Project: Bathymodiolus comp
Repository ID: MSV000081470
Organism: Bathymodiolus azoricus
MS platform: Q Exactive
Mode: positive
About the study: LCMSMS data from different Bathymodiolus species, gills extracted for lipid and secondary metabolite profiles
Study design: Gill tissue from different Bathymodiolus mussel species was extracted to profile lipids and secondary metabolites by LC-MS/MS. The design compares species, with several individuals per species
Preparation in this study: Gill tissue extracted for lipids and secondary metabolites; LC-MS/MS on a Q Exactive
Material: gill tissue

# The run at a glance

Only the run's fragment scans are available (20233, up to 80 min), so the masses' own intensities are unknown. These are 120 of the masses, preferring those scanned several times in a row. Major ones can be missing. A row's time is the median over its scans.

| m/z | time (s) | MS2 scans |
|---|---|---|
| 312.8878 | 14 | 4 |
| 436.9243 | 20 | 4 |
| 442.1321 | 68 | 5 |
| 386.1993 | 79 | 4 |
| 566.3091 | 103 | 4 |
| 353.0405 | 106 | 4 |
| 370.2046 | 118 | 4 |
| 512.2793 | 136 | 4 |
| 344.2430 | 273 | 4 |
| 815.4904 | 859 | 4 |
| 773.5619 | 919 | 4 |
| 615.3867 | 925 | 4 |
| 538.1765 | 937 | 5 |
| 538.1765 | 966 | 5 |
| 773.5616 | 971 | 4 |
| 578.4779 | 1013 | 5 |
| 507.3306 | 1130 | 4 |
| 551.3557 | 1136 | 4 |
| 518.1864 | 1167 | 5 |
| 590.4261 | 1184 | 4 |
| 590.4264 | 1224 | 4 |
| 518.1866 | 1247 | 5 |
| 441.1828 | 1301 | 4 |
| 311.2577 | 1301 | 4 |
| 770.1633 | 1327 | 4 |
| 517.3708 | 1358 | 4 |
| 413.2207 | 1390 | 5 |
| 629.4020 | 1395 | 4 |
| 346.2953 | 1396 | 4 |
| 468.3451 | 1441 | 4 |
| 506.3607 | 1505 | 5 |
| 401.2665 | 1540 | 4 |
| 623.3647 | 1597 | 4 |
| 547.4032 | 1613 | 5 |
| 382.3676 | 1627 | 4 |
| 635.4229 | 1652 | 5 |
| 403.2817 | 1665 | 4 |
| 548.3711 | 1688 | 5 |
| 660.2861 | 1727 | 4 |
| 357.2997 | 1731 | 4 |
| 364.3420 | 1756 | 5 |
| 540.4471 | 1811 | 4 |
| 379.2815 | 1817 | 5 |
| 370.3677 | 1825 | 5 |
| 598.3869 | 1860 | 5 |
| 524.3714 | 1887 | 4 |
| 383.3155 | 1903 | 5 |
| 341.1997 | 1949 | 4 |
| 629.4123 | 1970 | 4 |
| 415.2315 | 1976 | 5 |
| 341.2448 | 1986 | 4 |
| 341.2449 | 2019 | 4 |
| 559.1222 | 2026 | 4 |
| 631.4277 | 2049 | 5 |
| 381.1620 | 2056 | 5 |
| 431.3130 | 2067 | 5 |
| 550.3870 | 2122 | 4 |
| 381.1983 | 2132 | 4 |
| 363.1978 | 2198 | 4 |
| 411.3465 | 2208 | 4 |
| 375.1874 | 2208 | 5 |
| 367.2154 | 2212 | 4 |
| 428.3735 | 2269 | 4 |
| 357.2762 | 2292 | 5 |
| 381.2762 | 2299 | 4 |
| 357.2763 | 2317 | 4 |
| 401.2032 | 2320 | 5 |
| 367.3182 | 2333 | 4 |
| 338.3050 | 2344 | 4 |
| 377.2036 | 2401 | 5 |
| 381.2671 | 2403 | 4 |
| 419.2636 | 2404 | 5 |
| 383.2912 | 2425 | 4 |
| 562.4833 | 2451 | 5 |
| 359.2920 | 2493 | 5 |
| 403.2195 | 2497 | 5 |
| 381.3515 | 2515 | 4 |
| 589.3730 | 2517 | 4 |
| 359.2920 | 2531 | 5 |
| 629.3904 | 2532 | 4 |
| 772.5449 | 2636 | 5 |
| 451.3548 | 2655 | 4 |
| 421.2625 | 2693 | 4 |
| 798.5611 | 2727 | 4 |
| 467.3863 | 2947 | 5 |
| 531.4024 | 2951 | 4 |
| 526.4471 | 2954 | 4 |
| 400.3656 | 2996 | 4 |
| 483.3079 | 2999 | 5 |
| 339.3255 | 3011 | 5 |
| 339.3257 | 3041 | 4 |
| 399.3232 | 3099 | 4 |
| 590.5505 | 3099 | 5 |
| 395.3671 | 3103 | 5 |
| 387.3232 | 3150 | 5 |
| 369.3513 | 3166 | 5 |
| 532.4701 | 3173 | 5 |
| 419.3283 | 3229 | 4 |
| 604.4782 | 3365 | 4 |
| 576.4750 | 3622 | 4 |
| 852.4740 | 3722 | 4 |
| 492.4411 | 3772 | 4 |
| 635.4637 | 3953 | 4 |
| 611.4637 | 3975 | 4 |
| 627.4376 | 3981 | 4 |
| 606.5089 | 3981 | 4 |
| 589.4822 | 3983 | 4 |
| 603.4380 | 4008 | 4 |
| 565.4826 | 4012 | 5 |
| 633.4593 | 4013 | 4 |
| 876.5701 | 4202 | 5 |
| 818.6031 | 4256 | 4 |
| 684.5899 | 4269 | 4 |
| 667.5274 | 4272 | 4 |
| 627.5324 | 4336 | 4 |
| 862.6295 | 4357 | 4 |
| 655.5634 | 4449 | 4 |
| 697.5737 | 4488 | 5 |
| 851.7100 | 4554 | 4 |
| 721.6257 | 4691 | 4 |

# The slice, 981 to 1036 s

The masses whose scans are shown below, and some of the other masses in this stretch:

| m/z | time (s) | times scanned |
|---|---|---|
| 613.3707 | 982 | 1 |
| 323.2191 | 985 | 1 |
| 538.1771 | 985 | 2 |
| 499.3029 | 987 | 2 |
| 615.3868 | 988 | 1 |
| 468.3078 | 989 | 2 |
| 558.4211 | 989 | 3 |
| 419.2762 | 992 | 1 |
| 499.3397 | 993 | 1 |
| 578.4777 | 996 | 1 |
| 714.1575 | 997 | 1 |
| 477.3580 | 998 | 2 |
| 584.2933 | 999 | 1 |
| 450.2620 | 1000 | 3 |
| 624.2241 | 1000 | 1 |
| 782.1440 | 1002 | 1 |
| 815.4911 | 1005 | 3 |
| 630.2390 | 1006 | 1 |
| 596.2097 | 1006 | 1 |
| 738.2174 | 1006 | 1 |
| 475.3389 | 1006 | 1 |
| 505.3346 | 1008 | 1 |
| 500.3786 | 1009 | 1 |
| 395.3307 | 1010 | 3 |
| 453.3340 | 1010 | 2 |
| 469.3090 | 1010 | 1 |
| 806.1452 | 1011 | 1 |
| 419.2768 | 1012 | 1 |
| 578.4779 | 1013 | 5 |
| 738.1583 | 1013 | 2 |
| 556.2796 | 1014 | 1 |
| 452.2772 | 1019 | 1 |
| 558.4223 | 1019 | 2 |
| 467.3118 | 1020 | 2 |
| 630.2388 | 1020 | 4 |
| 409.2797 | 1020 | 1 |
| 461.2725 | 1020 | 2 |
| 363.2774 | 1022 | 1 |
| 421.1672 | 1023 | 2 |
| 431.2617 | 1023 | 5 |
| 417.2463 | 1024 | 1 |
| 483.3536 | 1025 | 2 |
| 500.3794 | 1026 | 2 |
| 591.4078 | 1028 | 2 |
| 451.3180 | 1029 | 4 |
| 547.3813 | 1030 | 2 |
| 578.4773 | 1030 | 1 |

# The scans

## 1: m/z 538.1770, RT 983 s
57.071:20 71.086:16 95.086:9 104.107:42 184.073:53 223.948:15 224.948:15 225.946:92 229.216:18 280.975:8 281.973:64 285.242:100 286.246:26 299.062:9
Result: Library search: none. Formula: undetermined. Low-mass fragments fit 104.107 C5H14NO+, 95.086 C7H11+, 71.086 C5H11+, 57.071 C4H9+.

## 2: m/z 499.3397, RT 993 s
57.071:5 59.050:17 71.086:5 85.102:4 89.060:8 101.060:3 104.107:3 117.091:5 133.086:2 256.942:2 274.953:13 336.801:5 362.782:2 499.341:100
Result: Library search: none. Formula: undetermined. Low-mass fragments fit 133.086 C6H13O3+, 117.091 C6H13O2+, 104.107 C5H14NO+, 101.060 C5H9O2+, 89.060 C4H9O2+, 85.102 C6H13+, 57.071 C4H9+.

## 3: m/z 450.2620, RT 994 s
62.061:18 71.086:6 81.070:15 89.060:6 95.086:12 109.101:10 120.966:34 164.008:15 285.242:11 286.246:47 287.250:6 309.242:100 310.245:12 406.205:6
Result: Lipid: LPE 16:2 (C21H40NO7P, [M+H]+).
Assigned peaks:
  m/z 309.242 C19H33O3+
  m/z 285.242 C17H33O3+
  m/z 109.101 C8H13+
  m/z 95.086 C7H11+
  m/z 89.060 C4H9O2+
  m/z 81.070 C6H9+
  m/z 71.086 C5H11+
  m/z 62.061 C2H8NO+

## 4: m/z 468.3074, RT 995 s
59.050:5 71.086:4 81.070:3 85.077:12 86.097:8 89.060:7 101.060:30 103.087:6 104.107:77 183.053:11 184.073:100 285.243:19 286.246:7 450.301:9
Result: lysophosphatidylcholine; LPC 14:0; C22H46NO7P; [M+H]+.
Assigned peaks:
  m/z 450.301 C22H45NO6P+ loss of H2O
  m/z 285.243 C17H33O3+
  m/z 184.073 C5H15NO4P+
  m/z 183.053 C8H9NO4+•
  m/z 104.107 C5H14NO+
  m/z 101.060 C5H9O2+
  m/z 89.060 C4H9O2+
  m/z 86.097 C5H12N+
  m/z 59.050 C3H7O+

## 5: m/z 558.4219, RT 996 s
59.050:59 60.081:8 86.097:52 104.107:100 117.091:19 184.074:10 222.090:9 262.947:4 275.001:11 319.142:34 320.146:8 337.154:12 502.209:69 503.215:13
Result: The ion is C27H60NO10+.
Assigned peaks:
  m/z 117.091 C6H13O2+
  m/z 59.050 C3H7O+

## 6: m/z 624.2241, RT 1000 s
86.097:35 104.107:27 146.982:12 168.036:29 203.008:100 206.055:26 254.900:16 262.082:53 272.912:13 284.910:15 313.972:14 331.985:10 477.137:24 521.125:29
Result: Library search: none. Formula: undetermined. Low-mass fragments fit 104.107 C5H14NO+, 86.097 C5H12N+.

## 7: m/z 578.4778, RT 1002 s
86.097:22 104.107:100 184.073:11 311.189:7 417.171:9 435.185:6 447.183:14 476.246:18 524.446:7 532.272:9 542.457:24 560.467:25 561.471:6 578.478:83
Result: Best ion formula, uncertain: C35H64NO5+.
Chance of each structure for C35H63NO5 [M+H]+:
  35-Amino-30,31,32,33,34-bacteriohopanepentol, CC(C(O)C(O)C(O)C(O)C(O)CN)C1CCC2(C)C1CCC1(C)C2CCC2C3(C)CCCC(C)(C)C3CCC21C 0.07
  CC1(C)CCCC2(C)C1CCC1(C)C2CCC2C3(C)CCC(C(CO)CC(O)C(O)C(O)C(O)CN)C3CCC21C 0.04
  something else 0.89
Assigned peaks:
  m/z 578.478 C35H64NO5+ precursor
  m/z 560.467 C35H62NO4+ loss of H2O
  m/z 542.457 C35H60NO3+ loss of 2 H2O
  m/z 524.446 C35H58NO2+ loss of 3 H2O
  m/z 104.107 C5H14NO+
  m/z 86.097 C5H12N+

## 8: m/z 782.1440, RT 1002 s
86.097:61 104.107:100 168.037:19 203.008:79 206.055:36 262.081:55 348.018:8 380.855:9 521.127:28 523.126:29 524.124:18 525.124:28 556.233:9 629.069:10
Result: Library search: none. Formula: undetermined. Low-mass fragments fit 104.107 C5H14NO+, 86.097 C5H12N+.

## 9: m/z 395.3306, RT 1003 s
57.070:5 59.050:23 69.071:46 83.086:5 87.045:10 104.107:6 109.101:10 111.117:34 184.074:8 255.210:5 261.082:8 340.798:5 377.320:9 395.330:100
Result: Best ion formula, uncertain: C28H43O+.
Chance of each structure for C28H44O2 [M+H-H2O]+:
  25-hydroxyvitamin D2, C=C1CCC(O)CC1=CC=C1CCCC2(C)C1CCC2C(C)C=CC(C)C(C)(C)O 0.18
  C=C1CCC(O)CC1=CC=C1CCCC2(C)C(C(C)C=CCC(C)(C)O)CCC12C 0.08
  something else 0.74
Assigned peaks:
  m/z 395.330 C28H43O+ precursor
  m/z 377.320 C28H41+ loss of H2O
  m/z 111.117 C8H15+
  m/z 109.101 C8H13+
  m/z 83.086 C6H11+
  m/z 69.071 C5H9+
  m/z 59.050 C3H7O+
  m/z 57.070 C4H9+

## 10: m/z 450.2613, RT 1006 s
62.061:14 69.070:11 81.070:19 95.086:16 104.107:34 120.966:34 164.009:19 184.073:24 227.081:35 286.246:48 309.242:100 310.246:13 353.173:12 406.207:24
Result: Best ion formula, uncertain: C21H41NO7P+.
Assigned peaks:
  m/z 353.173 C15H30O7P+ loss of C6H11N
  m/z 309.242 C19H33O3+
  m/z 184.073 C5H15NO4P+
  m/z 104.107 C5H14NO+
  m/z 95.086 C7H11+
  m/z 81.070 C6H9+
  m/z 69.070 C5H9+
  m/z 62.061 C2H8NO+

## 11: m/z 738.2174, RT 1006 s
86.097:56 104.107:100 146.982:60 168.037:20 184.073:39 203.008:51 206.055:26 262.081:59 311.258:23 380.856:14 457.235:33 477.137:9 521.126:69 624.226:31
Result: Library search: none. Formula: undetermined. Low-mass fragments fit 104.107 C5H14NO+, 86.097 C5H12N+.

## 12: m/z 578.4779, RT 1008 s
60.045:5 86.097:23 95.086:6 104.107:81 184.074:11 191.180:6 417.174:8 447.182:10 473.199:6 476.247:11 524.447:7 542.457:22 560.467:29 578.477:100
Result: Best ion formula, uncertain: C35H64NO5+.
Chance of each structure for C35H63NO5 [M+H]+:
  35-Amino-30,31,32,33,34-bacteriohopanepentol, CC(C(O)C(O)C(O)C(O)C(O)CN)C1CCC2(C)C1CCC1(C)C2CCC2C3(C)CCCC(C)(C)C3CCC21C 0.07
  CC1(C)CCCC2(C)C1CCC1(C)C2CCC2C3(C)CCC(C(CO)CC(O)C(O)C(O)C(O)CN)C3CCC21C 0.04
  something else 0.89
Assigned peaks:
  m/z 578.477 C35H64NO5+ precursor
  m/z 560.467 C35H62NO4+ loss of H2O
  m/z 542.457 C35H60NO3+ loss of 2 H2O
  m/z 524.447 C35H58NO2+ loss of 3 H2O
  m/z 191.180 C14H23+
  m/z 104.107 C5H14NO+
  m/z 95.086 C7H11+
  m/z 86.097 C5H12N+
  m/z 60.045 C2H6NO+

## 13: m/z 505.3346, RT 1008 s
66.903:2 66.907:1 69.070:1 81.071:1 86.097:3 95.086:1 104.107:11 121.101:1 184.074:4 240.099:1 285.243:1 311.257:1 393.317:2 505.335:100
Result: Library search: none. Formula: undetermined. Low-mass fragments fit 121.101 C9H13+, 104.107 C5H14NO+, 95.086 C7H11+, 86.097 C5H12N+, 81.071 C6H9+, 69.070 C5H9+.

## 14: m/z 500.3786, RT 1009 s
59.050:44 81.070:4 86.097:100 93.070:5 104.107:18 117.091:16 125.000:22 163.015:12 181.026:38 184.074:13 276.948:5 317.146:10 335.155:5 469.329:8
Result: The ion is C24H54NO9+.
Assigned peaks:
  m/z 117.091 C6H13O2+
  m/z 93.070 C7H9+
  m/z 81.070 C6H9+
  m/z 59.050 C3H7O+

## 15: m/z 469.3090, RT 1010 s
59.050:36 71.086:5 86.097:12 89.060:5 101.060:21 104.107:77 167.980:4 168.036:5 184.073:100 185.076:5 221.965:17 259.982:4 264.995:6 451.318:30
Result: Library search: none. Formula: undetermined. Low-mass fragments fit 104.107 C5H14NO+, 101.060 C5H9O2+, 86.097 C5H12N+.

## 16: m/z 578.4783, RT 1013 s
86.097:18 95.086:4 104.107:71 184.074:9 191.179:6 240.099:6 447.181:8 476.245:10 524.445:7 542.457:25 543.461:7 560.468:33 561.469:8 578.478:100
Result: Best ion formula, uncertain: C35H64NO5+.
Chance of each structure for C35H63NO5 [M+H]+:
  35-Amino-30,31,32,33,34-bacteriohopanepentol, CC(C(O)C(O)C(O)C(O)C(O)CN)C1CCC2(C)C1CCC1(C)C2CCC2C3(C)CCCC(C)(C)C3CCC21C 0.07
  CC1(C)CCCC2(C)C1CCC1(C)C2CCC2C3(C)CCC(C(CO)CC(O)C(O)C(O)C(O)CN)C3CCC21C 0.04
  something else 0.89
Assigned peaks:
  m/z 578.478 C35H64NO5+ precursor
  m/z 560.468 C35H62NO4+ loss of H2O
  m/z 542.457 C35H60NO3+ loss of 2 H2O
  m/z 191.179 C14H23+
  m/z 104.107 C5H14NO+
  m/z 95.086 C7H11+
  m/z 86.097 C5H12N+

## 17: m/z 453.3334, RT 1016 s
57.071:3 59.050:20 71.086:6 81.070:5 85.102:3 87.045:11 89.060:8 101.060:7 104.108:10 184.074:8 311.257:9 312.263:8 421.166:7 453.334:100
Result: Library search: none. Formula: undetermined. Low-mass fragments fit 104.108 C5H14NO+, 101.060 C5H9O2+, 89.060 C4H9O2+, 87.045 C4H7O2+, 85.102 C6H13+, 81.070 C6H9+, 71.086 C5H11+.

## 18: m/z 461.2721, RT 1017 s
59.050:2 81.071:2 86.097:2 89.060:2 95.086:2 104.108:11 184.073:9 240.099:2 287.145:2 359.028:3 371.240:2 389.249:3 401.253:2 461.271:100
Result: Reads as siloxane background ion. This scan alone may not settle the call.

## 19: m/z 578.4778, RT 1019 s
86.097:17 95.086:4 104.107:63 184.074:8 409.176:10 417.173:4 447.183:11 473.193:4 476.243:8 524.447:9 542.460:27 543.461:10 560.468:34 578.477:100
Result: Best ion formula, uncertain: C35H64NO5+.
Chance of each structure for C35H63NO5 [M+H]+:
  35-Amino-30,31,32,33,34-bacteriohopanepentol, CC(C(O)C(O)C(O)C(O)C(O)CN)C1CCC2(C)C1CCC1(C)C2CCC2C3(C)CCCC(C)(C)C3CCC21C 0.07
  CC1(C)CCCC2(C)C1CCC1(C)C2CCC2C3(C)CCC(C(CO)CC(O)C(O)C(O)C(O)CN)C3CCC21C 0.04
  something else 0.89
Assigned peaks:
  m/z 578.477 C35H64NO5+ precursor
  m/z 560.468 C35H62NO4+ loss of H2O
  m/z 542.460 C35H60NO3+ loss of 2 H2O
  m/z 524.447 C35H58NO2+ loss of 3 H2O
  m/z 104.107 C5H14NO+
  m/z 95.086 C7H11+
  m/z 86.097 C5H12N+

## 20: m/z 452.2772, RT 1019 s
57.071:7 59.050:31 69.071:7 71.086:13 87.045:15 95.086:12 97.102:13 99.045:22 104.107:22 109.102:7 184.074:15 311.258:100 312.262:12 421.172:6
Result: The ion is C21H43NO7P+.
Assigned peaks:
  m/z 184.074 C5H15NO4P+
  m/z 109.102 C8H13+
  m/z 104.107 C5H14NO+
  m/z 99.045 C5H7O2+
  m/z 97.102 C7H13+
  m/z 95.086 C7H11+
  m/z 87.045 C4H7O2+
  m/z 71.086 C5H11+
  m/z 69.071 C5H9+
  m/z 59.050 C3H7O+
  m/z 57.071 C4H9+

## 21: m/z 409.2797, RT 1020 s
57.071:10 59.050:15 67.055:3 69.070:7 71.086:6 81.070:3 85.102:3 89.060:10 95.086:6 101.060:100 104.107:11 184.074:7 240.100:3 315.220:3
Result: C20H41O8+; most likely C20H40O8 as [M+H]+. No structure assigned.
Assigned peaks:
  m/z 101.060 C5H9O2+
  m/z 95.086 C7H11+
  m/z 89.060 C4H9O2+
  m/z 71.086 C5H11+
  m/z 69.070 C5H9+
  m/z 59.050 C3H7O+
  m/z 57.071 C4H9+

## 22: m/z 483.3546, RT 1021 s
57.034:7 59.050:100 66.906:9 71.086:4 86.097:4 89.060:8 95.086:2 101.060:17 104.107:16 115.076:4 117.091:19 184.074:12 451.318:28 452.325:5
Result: Likely PPG (8), CC(O)COC(C)COC(C)COC(C)COC(C)COC(C)COC(C)COC(C)CO or a close isomer (C24H50O9, [M+H]+). Likely class: Organooxygen compounds.
Chance of each structure for C24H50O9 [M+H]+:
  PPG (8), CC(O)COC(C)COC(C)COC(C)COC(C)COC(C)COC(C)COC(C)CO 0.21
  CC(O)COC(C)COC(C)COC(C)COCC(C)OCC(C)OCC(C)OCC(C)O 0.12
  something else 0.67
Assigned peaks:
  m/z 117.091 C6H13O2+
  m/z 101.060 C5H9O2+
  m/z 89.060 C4H9O2+
  m/z 59.050 C3H7O+
  m/z 57.034 C3H5O+

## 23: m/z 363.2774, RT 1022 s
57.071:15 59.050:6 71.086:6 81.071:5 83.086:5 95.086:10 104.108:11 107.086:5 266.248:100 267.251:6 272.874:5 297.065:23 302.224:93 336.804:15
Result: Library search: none. Formula: undetermined. Low-mass fragments fit 107.086 C8H11+, 104.108 C5H14NO+, 95.086 C7H11+, 83.086 C6H11+, 81.071 C6H9+, 71.086 C5H11+, 57.071 C4H9+.

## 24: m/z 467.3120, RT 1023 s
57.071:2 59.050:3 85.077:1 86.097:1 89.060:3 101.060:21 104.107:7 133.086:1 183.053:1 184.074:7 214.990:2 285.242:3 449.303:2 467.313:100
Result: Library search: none. Formula: undetermined. Low-mass fragments fit 104.107 C5H14NO+, 101.060 C5H9O2+, 89.060 C4H9O2+, 59.050 C3H7O+, 57.071 C4H9+.

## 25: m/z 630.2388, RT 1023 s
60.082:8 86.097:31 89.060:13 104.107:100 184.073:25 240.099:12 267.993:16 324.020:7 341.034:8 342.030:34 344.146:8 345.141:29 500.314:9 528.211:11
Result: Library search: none. Formula: undetermined. Low-mass fragments fit 104.107 C5H14NO+, 89.060 C4H9O2+, 86.097 C5H12N+.

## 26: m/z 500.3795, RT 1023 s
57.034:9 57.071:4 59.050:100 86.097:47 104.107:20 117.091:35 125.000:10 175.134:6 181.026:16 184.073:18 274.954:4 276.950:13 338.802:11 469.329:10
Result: The ion is C24H54NO9+.
Assigned peaks:
  m/z 175.134 C9H19O3+
  m/z 117.091 C6H13O2+
  m/z 59.050 C3H7O+
  m/z 57.034 C3H5O+

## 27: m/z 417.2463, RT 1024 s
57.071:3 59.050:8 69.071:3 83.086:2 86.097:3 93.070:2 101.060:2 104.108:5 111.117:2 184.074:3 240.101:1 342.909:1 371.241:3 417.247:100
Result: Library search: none. Formula: undetermined. Mass differences fit CH2O2 to 371.241. Low-mass fragments fit 111.117 C8H15+, 104.108 C5H14NO+, 101.060 C5H9O2+, 93.070 C7H9+, 86.097 C5H12N+, 83.086 C6H11+, 69.071 C5H9+, 59.050 C3H7O+.

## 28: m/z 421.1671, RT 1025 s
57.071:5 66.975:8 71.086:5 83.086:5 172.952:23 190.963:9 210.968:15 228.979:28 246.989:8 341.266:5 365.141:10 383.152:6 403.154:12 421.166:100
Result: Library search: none. Formula: undetermined. Low-mass fragments fit 83.086 C6H11+, 71.086 C5H11+, 57.071 C4H9+.

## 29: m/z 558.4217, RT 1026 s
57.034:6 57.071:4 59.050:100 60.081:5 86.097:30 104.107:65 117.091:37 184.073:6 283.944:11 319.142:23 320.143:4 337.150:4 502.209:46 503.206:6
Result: The ion is C27H60NO10+.
Assigned peaks:
  m/z 117.091 C6H13O2+
  m/z 59.050 C3H7O+
  m/z 57.071 C4H9+
  m/z 57.034 C3H5O+

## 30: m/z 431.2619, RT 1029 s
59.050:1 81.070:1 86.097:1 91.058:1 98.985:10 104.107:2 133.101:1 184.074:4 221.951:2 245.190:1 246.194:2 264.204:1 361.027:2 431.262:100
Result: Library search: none. Formula: undetermined. Low-mass fragments fit 133.101 C10H13+, 104.107 C5H14NO+, 86.097 C5H12N+, 81.070 C6H9+, 59.050 C3H7O+.

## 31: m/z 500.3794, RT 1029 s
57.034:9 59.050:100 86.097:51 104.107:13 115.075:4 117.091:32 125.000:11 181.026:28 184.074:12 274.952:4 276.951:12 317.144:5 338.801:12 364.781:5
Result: The ion is C24H54NO9+.
Assigned peaks:
  m/z 117.091 C6H13O2+
  m/z 115.075 C6H11O2+
  m/z 59.050 C3H7O+
  m/z 57.034 C3H5O+

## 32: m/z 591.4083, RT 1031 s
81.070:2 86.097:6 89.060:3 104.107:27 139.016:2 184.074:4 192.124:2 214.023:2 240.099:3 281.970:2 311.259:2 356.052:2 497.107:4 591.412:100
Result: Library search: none. Formula: undetermined. Low-mass fragments fit 104.107 C5H14NO+, 89.060 C4H9O2+, 86.097 C5H12N+, 81.070 C6H9+.

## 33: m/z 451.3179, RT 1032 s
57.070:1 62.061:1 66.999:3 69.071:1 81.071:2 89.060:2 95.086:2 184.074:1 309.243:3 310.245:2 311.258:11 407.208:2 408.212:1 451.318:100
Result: The ion is C28H44NaO3+. Another ion of the same compound would help confirm this.
Assigned peaks:
  m/z 451.318 C28H44NaO3+ precursor
  m/z 311.258 C19H35O3+
  m/z 309.243 C19H33O3+
  m/z 95.086 C7H11+
  m/z 81.071 C6H9+
  m/z 69.071 C5H9+
  m/z 57.070 C4H9+

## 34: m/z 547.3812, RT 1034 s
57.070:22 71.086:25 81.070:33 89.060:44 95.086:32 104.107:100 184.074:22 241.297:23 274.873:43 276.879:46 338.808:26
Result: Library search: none. Formula: undetermined. Low-mass fragments fit 104.107 C5H14NO+, 95.086 C7H11+, 89.060 C4H9O2+, 81.070 C6H9+, 57.070 C4H9+.

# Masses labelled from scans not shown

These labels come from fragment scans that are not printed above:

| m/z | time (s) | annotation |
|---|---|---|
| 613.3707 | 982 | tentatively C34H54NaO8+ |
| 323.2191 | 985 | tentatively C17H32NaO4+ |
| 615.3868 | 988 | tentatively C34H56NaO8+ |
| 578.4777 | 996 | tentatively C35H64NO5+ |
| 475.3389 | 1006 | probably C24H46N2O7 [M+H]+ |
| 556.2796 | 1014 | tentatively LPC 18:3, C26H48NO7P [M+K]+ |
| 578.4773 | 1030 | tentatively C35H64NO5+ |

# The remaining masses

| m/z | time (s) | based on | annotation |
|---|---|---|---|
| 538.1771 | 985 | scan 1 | not assigned |
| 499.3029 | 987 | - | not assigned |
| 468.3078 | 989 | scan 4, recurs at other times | LPC 14:0, C22H46NO7P [M+H]+ (perhaps background, or a peak's tail) |
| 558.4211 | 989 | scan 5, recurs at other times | C27H60NO10+ (perhaps background, or a peak's tail) |
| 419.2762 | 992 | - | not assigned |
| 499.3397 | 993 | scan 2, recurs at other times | not assigned (perhaps background, or a peak's tail) |
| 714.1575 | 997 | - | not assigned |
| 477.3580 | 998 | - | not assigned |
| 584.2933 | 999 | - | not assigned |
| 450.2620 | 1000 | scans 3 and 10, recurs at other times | LPE 16:2, C21H40NO7P [M+H]+ (perhaps background, or a peak's tail) |
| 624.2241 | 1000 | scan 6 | not assigned |
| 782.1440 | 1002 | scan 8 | not assigned |
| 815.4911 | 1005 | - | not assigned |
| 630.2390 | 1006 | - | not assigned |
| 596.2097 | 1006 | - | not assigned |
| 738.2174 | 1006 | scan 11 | not assigned |
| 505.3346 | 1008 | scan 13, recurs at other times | not assigned (perhaps background, or a peak's tail) |
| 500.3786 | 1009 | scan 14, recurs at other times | C24H54NO9+ (perhaps background, or a peak's tail) |
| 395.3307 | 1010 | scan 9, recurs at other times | tentatively C28H43O+ (perhaps background, or a peak's tail) |
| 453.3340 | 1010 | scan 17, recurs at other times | not assigned (perhaps background, or a peak's tail) |
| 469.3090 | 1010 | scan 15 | not assigned |
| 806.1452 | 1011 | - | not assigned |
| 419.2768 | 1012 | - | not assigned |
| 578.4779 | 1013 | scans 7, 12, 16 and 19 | tentatively C35H64NO5+ |
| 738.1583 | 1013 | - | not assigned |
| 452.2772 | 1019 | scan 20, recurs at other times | C21H43NO7P+ (perhaps background, or a peak's tail) |
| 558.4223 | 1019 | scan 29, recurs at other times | C27H60NO10+ (perhaps background, or a peak's tail) |
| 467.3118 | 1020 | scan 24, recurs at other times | not assigned (perhaps background, or a peak's tail) |
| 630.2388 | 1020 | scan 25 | not assigned |
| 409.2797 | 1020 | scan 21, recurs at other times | probably C20H40O8 [M+H]+ (perhaps background, or a peak's tail) |
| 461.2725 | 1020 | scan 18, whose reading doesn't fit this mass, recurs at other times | not assigned (perhaps background, or a peak's tail) |
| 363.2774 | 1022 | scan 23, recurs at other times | not assigned (perhaps background, or a peak's tail) |
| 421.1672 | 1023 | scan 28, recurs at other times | not assigned (perhaps background, or a peak's tail) |
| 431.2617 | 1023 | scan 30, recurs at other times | not assigned (perhaps background, or a peak's tail) |
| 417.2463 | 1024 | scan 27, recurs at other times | not assigned (perhaps background, or a peak's tail) |
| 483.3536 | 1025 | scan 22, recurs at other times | likely PPG (8) or an isomer, C24H50O9 [M+H]+, usually a lab contaminant (perhaps background, or a peak's tail) |
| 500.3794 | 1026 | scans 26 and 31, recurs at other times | C24H54NO9+ (perhaps background, or a peak's tail) |
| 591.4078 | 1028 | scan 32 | not assigned |
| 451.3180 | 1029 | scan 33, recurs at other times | probably C28H44NaO3+ (perhaps background, or a peak's tail) |
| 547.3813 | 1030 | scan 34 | not assigned |